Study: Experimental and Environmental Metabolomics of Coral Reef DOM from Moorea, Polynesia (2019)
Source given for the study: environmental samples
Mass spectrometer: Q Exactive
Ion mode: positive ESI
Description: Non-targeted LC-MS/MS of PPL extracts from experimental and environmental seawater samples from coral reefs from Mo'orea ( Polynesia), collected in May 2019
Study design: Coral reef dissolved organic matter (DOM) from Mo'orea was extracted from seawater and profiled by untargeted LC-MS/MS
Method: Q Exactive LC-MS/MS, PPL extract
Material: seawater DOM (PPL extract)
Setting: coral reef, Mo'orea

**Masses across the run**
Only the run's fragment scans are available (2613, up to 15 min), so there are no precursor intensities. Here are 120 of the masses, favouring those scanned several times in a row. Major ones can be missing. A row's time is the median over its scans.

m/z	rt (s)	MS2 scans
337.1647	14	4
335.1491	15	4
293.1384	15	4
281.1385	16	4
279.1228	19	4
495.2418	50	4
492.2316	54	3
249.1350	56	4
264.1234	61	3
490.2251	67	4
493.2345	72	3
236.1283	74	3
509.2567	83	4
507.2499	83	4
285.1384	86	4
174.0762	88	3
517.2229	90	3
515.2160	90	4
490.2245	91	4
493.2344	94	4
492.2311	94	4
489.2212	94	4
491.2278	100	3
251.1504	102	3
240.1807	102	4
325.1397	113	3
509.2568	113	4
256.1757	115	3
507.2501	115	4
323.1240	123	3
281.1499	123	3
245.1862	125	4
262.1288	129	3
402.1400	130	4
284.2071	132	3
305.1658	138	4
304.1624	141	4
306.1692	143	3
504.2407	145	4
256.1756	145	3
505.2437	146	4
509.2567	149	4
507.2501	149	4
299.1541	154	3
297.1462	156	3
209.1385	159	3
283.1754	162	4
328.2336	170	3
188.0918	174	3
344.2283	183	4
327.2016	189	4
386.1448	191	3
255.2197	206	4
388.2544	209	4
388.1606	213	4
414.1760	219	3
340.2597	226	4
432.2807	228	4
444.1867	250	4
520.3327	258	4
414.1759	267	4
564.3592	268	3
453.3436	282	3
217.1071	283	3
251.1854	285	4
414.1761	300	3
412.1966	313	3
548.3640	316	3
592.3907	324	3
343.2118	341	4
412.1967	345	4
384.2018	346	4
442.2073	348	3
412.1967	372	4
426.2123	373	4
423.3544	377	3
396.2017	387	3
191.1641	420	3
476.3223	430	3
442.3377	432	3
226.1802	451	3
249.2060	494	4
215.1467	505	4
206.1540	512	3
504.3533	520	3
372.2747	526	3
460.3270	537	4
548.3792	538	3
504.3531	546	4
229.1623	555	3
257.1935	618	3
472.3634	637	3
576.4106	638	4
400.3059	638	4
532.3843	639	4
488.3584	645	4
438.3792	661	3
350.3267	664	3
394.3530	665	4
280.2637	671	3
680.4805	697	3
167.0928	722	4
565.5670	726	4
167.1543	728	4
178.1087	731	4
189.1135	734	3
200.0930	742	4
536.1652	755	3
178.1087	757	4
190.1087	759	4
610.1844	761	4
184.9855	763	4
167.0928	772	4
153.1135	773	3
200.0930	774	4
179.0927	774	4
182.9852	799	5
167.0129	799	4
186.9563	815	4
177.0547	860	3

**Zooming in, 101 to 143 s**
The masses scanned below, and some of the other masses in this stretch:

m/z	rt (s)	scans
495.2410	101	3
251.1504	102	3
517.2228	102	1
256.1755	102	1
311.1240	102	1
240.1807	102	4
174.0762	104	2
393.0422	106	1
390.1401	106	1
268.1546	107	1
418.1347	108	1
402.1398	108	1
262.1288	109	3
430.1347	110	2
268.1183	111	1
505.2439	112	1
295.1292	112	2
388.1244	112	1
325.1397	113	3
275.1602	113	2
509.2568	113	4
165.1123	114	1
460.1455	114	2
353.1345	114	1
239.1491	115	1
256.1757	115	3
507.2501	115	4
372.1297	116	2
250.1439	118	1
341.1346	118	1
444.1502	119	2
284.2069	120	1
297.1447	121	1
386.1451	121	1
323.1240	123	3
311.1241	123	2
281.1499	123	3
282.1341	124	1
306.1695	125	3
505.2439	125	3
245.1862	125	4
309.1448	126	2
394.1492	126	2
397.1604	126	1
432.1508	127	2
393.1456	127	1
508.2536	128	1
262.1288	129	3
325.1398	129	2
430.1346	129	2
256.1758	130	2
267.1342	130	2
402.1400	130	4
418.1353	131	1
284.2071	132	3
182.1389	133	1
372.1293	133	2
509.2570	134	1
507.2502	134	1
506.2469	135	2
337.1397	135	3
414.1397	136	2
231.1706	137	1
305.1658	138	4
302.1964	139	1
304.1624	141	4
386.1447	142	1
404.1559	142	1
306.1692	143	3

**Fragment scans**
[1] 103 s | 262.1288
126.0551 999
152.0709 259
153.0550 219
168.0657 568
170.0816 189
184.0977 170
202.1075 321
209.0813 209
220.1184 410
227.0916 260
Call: Composition C11H20NO6+; not identified further. Estimated probability 1.00.
Annotated peaks: 126.0551: C6H8NO2+ | 152.0709: C8H10NO2+ | 153.0550: C8H9O3+ | 168.0657: C8H10NO3+ | 170.0816: C8H12NO3+ loss of C3H8O3 | 184.0977: C9H14NO3+ loss of C2H6O3 | 202.1075: C9H16NO4+ loss of C2H4O2 | 209.0813: C11H13O4+ loss of 2 H2O + NH3 | 220.1184: C9H18NO5+ loss of C2H2O | 227.0916: C11H15O5+ loss of H2O + NH3

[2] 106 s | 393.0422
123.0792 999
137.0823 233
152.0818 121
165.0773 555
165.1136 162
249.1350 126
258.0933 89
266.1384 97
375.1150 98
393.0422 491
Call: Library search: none. Candidate ion formulas, none certain: C16H14ClN4O4S+ 0.12. Low-mass fragments fit 165.1136 C8H13N4+, 152.0818 C7H10N3O+, 137.0823 C6H9N4+.

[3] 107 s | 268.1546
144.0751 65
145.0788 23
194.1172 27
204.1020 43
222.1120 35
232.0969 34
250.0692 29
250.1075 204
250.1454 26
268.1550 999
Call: Composition C14H22NO4+; not identified further. A better scan would help confirm this.

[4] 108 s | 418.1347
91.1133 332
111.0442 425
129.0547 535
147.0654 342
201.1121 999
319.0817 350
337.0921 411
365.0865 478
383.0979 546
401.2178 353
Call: Likely formula C17H20O11 ([M+NH4]+, ion C17H24NO11+). Estimated probability 0.89.
Annotated peaks: 111.0442: C6H7O2+ | 129.0547: C6H9O3+ | 147.0654: C6H11O4+ | 201.1121: C10H17O4+ | 319.0817: C16H15O7+ | 337.0921: C16H17O8+ | 365.0865: C17H17O9+ loss of 2 H2O + NH3 | 383.0979: C17H19O10+ loss of H2O + NH3

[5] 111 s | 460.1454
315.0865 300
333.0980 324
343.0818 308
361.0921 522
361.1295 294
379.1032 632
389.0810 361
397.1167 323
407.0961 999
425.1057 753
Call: Composition C19H26NO12+; not identified further. A better scan would help confirm this. Estimated probability 0.90.
Annotated peaks: 315.0865: C17H15O6+ | 333.0980: C17H17O7+ | 343.0818: C18H15O7+ | 361.0921: C18H17O8+ | 379.1032: C18H19O9+

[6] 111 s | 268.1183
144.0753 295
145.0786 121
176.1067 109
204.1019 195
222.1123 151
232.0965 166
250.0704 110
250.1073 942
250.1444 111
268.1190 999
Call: Likely formula C13H17NO5 ([M+H]+, ion C13H18NO5+). Estimated probability 0.90.
Annotated peaks: 176.1067: C11H14NO+ loss of C2H4O4 | 204.1019: C12H14NO2+ loss of CH2O2 + H2O | 222.1123: C12H16NO3+ loss of CH2O2 | 232.0965: C13H14NO3+ loss of 2 H2O | 250.1073: C13H16NO4+ loss of H2O | 268.1190: C13H18NO5+ precursor

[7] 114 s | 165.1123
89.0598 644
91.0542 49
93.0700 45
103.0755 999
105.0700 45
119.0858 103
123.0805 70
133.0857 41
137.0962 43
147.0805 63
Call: [M+H]+ of C7H16O4; a weak lead is Triethylene glycol monomethyl ether, COCCOCCOCCO or something close to it. Estimated probability 0.51.
Candidates for C7H16O4 [M+H]+, with the chance of each: Triethylene glycol monomethyl ether, COCCOCCOCCO (0.10) | not listed (0.90)
Annotated peaks: 89.0598: C4H9O2+ loss of C3H8O2 | 93.0700: C7H9+ | 103.0755: C5H11O2+ loss of C2H6O2 | 133.0857: C6H13O3+ loss of CH4O

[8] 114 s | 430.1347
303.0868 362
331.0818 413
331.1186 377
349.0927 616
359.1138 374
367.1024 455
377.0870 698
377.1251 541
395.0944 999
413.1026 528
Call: Likely formula C18H20O11 ([M+NH4]+, ion C18H24NO11+). Estimated probability 0.93.
Annotated peaks: 303.0868: C16H15O6+ | 331.0818: C17H15O7+ | 349.0927: C17H17O8+ | 367.1024: C17H19O9+ loss of CH5NO2 | 377.0870: C18H17O9+ loss of 2 H2O + NH3

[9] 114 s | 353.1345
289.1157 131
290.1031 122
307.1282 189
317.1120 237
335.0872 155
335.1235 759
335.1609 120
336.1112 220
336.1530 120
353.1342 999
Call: Ion formula probably C16H21N2O7+. Estimated probability 0.60.
Annotated peaks: 289.1157: C12H19NO7+• | 290.1031: C15H16NO5+ loss of CH5NO2 | 307.1282: C15H19N2O5+ loss of CH2O2 | 335.1235: C16H19N2O6+ loss of H2O | 353.1342: C16H21N2O7+ precursor

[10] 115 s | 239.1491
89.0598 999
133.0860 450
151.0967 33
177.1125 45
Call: [M+H]+ of C10H22O6, probably pentaethylene glycol, OCCOCCOCCOCCOCCO. Estimated probability 0.89.
Candidates for C10H22O6 [M+H]+, with the chance of each: pentaethylene glycol, OCCOCCOCCOCCOCCO (0.89) | not listed (0.11)
Annotated peaks: 89.0598: C4H9O2+ | 133.0860: C6H13O3+ | 177.1125: C8H17O4+ loss of C2H6O2

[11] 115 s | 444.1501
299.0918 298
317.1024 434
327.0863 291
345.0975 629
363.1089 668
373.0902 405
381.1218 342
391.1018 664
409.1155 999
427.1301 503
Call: Likely formula C19H22O11 ([M+NH4]+, ion C19H26NO11+). Estimated probability 0.97.
Annotated peaks: 299.0918: C17H15O5+ | 317.1024: C17H17O6+ | 327.0863: C18H15O6+ | 345.0975: C18H17O7+ | 363.1089: C18H19O8+ | 391.1018: C19H19O9+ loss of 2 H2O + NH3

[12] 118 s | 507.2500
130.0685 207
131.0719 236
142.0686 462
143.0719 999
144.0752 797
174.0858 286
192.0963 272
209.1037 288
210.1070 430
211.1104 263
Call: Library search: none. No confident formula.

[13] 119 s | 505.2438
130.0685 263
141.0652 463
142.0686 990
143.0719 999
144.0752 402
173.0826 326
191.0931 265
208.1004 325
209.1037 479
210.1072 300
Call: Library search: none. No confident formula. Low-mass fragments fit 173.0826 C9H9N4+.

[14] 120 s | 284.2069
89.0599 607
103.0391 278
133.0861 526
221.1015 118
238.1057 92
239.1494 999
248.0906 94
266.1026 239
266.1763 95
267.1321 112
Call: Likely formula C12H26O6 ([M+NH4]+, ion C12H30NO6+). Estimated probability 0.88.
Annotated peaks: 89.0599: C4H9O2+ | 103.0391: C4H7O3+ | 133.0861: C6H13O3+ | 239.1494: C10H23O6+ loss of C2H7N

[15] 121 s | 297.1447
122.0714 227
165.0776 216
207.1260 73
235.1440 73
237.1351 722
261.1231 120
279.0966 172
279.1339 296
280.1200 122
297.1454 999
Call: Ion formula probably C14H21N2O5+. A better scan would help confirm this.

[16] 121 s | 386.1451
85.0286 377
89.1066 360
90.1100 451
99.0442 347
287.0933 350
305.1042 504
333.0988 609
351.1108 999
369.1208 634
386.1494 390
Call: Composition C17H24NO9+; not identified further. A better scan would help confirm this.

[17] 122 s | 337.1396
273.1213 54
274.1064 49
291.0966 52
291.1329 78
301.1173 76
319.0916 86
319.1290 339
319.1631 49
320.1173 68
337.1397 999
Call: Likely formula C16H20N2O6 ([M+H]+, ion C16H21N2O6+). Estimated probability 0.75.
Annotated peaks: 273.1213: C12H19NO6+• | 319.1290: C16H19N2O5+ loss of H2O | 337.1397: C16H21N2O6+ precursor

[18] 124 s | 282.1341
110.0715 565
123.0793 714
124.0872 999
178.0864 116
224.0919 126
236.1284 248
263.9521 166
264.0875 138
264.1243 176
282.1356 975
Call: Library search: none. No confident formula. Losses from the precursor: H2O to 264.1243, CH2O2 to 236.1284. Low-mass fragments fit 124.0872 C6H10N3+, 110.0715 C5H8N3+. Commonly read as 110.0715 (histidine immonium), though other structures fit.

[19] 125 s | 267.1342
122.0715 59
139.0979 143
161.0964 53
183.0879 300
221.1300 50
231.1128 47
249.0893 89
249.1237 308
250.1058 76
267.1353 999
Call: Likely formula C13H18N2O4 ([M+H]+, ion C13H19N2O4+).

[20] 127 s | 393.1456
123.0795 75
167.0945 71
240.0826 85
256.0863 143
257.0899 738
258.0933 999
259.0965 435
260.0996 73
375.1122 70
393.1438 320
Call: Ion formula probably C19H22FN2O6+. Estimated probability 0.59.
Annotated peaks: 240.0826: C15H11FNO+ | 256.0863: C11H13FN2O4+• | 257.0899: C11H15NO6+• | 258.0933: C15H13FNO2+ | 393.1438: C19H22FN2O6+ precursor

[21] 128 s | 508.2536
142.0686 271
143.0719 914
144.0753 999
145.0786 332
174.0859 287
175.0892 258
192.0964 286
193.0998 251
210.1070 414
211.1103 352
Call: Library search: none. No confident formula.

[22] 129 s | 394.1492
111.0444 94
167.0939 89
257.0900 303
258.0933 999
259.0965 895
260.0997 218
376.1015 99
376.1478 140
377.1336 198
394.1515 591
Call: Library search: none. No confident formula. Low-mass fragments fit 111.0444 C6H7O2+.

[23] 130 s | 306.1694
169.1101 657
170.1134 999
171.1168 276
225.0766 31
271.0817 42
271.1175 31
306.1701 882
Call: Ion formula probably C17H24NO4+. A better scan would help confirm this.

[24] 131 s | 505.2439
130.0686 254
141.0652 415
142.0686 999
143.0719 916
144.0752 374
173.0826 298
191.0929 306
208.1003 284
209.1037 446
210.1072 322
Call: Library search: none. No confident formula. Low-mass fragments fit 173.0826 C9H9N4+.

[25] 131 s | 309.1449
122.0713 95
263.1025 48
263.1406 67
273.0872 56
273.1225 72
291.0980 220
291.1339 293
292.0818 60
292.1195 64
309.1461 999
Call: Composition C15H21N2O5+; not identified further. A better scan would help confirm this.

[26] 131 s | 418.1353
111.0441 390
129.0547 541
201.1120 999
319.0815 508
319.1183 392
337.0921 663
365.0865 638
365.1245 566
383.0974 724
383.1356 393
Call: Likely formula C17H20O11 ([M+NH4]+, ion C17H24NO11+). Estimated probability 0.89.
Annotated peaks: 111.0441: C6H7O2+ | 129.0547: C6H9O3+ | 201.1120: C10H17O4+ | 319.0815: C16H15O7+ | 337.0921: C16H17O8+ | 365.0865: C17H17O9+ loss of 2 H2O + NH3 | 383.0974: C17H19O10+ loss of H2O + NH3

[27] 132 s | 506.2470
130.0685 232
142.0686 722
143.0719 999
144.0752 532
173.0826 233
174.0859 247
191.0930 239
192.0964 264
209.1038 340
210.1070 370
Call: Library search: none. No confident formula. Low-mass fragments fit 173.0826 C9H9N4+.

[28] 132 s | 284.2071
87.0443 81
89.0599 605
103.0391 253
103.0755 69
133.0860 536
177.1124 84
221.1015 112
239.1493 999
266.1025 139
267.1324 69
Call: Likely formula C12H26O6 ([M+NH4]+, ion C12H30NO6+). Estimated probability 0.90.
Annotated peaks: 87.0443: C4H7O2+ | 89.0599: C4H9O2+ | 103.0391: C4H7O3+ | 103.0755: C5H11O2+ | 133.0860: C6H13O3+ | 239.1493: C10H23O6+ loss of C2H7N

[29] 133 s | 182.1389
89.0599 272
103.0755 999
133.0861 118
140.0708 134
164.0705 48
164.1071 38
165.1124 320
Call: [M+NH4]+ of C7H16O4, probably Triethylene glycol monomethyl ether, COCCOCCOCCO. Estimated probability 0.80. Class: Organooxygen compounds.
Candidates for C7H16O4 [M+NH4]+, with the chance of each: Triethylene glycol monomethyl ether, COCCOCCOCCO (0.80) | not listed (0.20)
Annotated peaks: 89.0599: C4H9O2+ | 103.0755: C5H11O2+ | 133.0861: C6H13O3+ | 165.1124: C7H17O4+ loss of NH3

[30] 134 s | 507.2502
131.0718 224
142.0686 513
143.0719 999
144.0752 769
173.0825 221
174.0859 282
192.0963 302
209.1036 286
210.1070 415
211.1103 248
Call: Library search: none. No confident formula. Low-mass fragments fit 173.0825 C9H9N4+.

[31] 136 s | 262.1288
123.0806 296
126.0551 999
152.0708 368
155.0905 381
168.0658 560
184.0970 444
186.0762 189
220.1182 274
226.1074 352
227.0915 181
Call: Likely formula C11H19NO6 ([M+H]+, ion C11H20NO6+). Estimated probability 0.85.
Annotated peaks: 123.0806: C8H11O+ | 126.0551: C6H8NO2+ | 152.0708: C8H10NO2+ | 168.0658: C8H10NO3+ | 184.0970: C9H14NO3+ loss of C2H6O3 | 186.0762: C8H12NO4+ loss of C3H8O2 | 220.1182: C9H18NO5+ loss of C2H2O | 226.1074: C11H16NO4+ loss of 2 H2O | 227.0915: C11H15O5+ loss of H2O + NH3

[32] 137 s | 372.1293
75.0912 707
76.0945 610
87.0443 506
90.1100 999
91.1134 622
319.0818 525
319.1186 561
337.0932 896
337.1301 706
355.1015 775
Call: Ion formula probably C16H22NO9+.

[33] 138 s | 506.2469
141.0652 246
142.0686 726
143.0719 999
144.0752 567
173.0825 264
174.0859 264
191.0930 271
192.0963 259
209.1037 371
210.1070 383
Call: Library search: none. No confident formula. Low-mass fragments fit 173.0825 C9H9N4+.

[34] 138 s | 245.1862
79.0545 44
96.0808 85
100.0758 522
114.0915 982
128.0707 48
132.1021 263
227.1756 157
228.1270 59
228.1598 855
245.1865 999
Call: [M+H]+ of C12H24N2O3; a weak lead is N-(6-aminohexanoyl)-6-aminohexanoic acid, NCCCCCC(=O)NCCCCCC(=O)O or something close to it. Estimated probability 0.51.
Candidates for C12H24N2O3 [M+H]+, with the chance of each: N-(6-aminohexanoyl)-6-aminohexanoic acid, NCCCCCC(=O)NCCCCCC(=O)O (0.37) | not listed (0.63)
Annotated peaks: 79.0545: C6H7+ | 96.0808: C6H10N+ | 100.0758: C5H10NO+ | 114.0915: C6H12NO+ | 128.0707: C6H10NO2+ | 132.1021: C6H14NO2+ | 227.1756: C12H23N2O2+ loss of H2O | 228.1598: C12H22NO3+ loss of NH3 | 245.1865: C12H25N2O3+ precursor

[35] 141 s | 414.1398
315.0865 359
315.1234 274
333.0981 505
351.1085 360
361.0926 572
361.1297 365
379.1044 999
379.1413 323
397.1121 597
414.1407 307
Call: Composition C18H24NO10+; not identified further. Estimated probability 0.96.
Annotated peaks: 315.0865: C17H15O6+ | 333.0981: C17H17O7+ | 351.1085: C17H19O8+ loss of CH5NO2 | 361.0926: C18H17O8+ loss of 2 H2O + NH3 | 397.1121: C18H21O10+ loss of NH3 | 414.1407: C18H24NO10+ precursor

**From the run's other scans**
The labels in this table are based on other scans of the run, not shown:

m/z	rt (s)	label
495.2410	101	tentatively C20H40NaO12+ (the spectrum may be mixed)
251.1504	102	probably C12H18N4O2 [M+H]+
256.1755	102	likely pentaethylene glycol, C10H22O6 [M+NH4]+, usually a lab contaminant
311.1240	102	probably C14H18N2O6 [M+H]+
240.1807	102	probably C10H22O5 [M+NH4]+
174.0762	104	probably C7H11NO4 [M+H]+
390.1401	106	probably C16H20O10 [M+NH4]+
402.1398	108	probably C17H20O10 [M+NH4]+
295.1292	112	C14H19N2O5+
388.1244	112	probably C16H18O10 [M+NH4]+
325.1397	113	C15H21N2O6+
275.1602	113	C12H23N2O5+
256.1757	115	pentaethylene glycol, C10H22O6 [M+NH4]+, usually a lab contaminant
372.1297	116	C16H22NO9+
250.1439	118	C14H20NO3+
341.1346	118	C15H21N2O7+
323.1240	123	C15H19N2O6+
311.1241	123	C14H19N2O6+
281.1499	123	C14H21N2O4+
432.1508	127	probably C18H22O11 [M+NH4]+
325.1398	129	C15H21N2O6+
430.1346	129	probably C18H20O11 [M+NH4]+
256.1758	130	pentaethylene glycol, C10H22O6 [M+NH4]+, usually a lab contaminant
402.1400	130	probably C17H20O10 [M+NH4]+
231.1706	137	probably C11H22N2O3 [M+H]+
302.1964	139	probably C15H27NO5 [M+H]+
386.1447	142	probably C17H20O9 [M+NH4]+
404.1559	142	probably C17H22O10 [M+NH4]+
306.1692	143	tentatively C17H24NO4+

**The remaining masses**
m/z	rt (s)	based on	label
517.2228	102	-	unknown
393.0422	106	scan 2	unknown
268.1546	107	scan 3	probably C14H22NO4+
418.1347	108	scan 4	probably C17H20O11 [M+NH4]+
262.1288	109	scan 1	C11H20NO6+
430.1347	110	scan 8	probably C18H20O11 [M+NH4]+
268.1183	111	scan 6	probably C13H17NO5 [M+H]+
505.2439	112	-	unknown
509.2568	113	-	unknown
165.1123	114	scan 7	tentatively Triethylene glycol monomethyl ether or an isomer, C7H16O4 [M+H]+, usually a lab contaminant
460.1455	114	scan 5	probably C19H26NO12+
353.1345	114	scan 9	tentatively C16H21N2O7+
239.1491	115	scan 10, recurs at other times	likely pentaethylene glycol, C10H22O6 [M+H]+, usually a lab contaminant (perhaps background, or a peak's tail)
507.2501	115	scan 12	unknown
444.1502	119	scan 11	probably C19H22O11 [M+NH4]+
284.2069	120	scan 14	probably C12H26O6 [M+NH4]+
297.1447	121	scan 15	tentatively C14H21N2O5+
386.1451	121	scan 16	probably C17H24NO9+
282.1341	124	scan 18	unknown
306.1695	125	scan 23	tentatively C17H24NO4+
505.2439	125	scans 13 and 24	unknown
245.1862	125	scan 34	tentatively N-(6-aminohexanoyl)-6-aminohexanoic acid or an isomer, C12H24N2O3 [M+H]+, usually a lab contaminant
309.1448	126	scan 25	probably C15H21N2O5+
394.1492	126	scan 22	unknown
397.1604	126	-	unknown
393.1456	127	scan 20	tentatively C19H22FN2O6+
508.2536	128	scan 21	unknown
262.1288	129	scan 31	probably C11H19NO6 [M+H]+
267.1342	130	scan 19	probably C13H18N2O4 [M+H]+
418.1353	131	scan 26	probably C17H20O11 [M+NH4]+
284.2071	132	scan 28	probably C12H26O6 [M+NH4]+
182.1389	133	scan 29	likely Triethylene glycol monomethyl ether, C7H16O4 [M+NH4]+, usually a lab contaminant
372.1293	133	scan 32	tentatively C16H22NO9+
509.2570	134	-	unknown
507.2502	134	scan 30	unknown
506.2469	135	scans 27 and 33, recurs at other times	unknown (perhaps background, or a peak's tail)
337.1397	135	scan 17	probably C16H20N2O6 [M+H]+
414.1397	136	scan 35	C18H24NO10+
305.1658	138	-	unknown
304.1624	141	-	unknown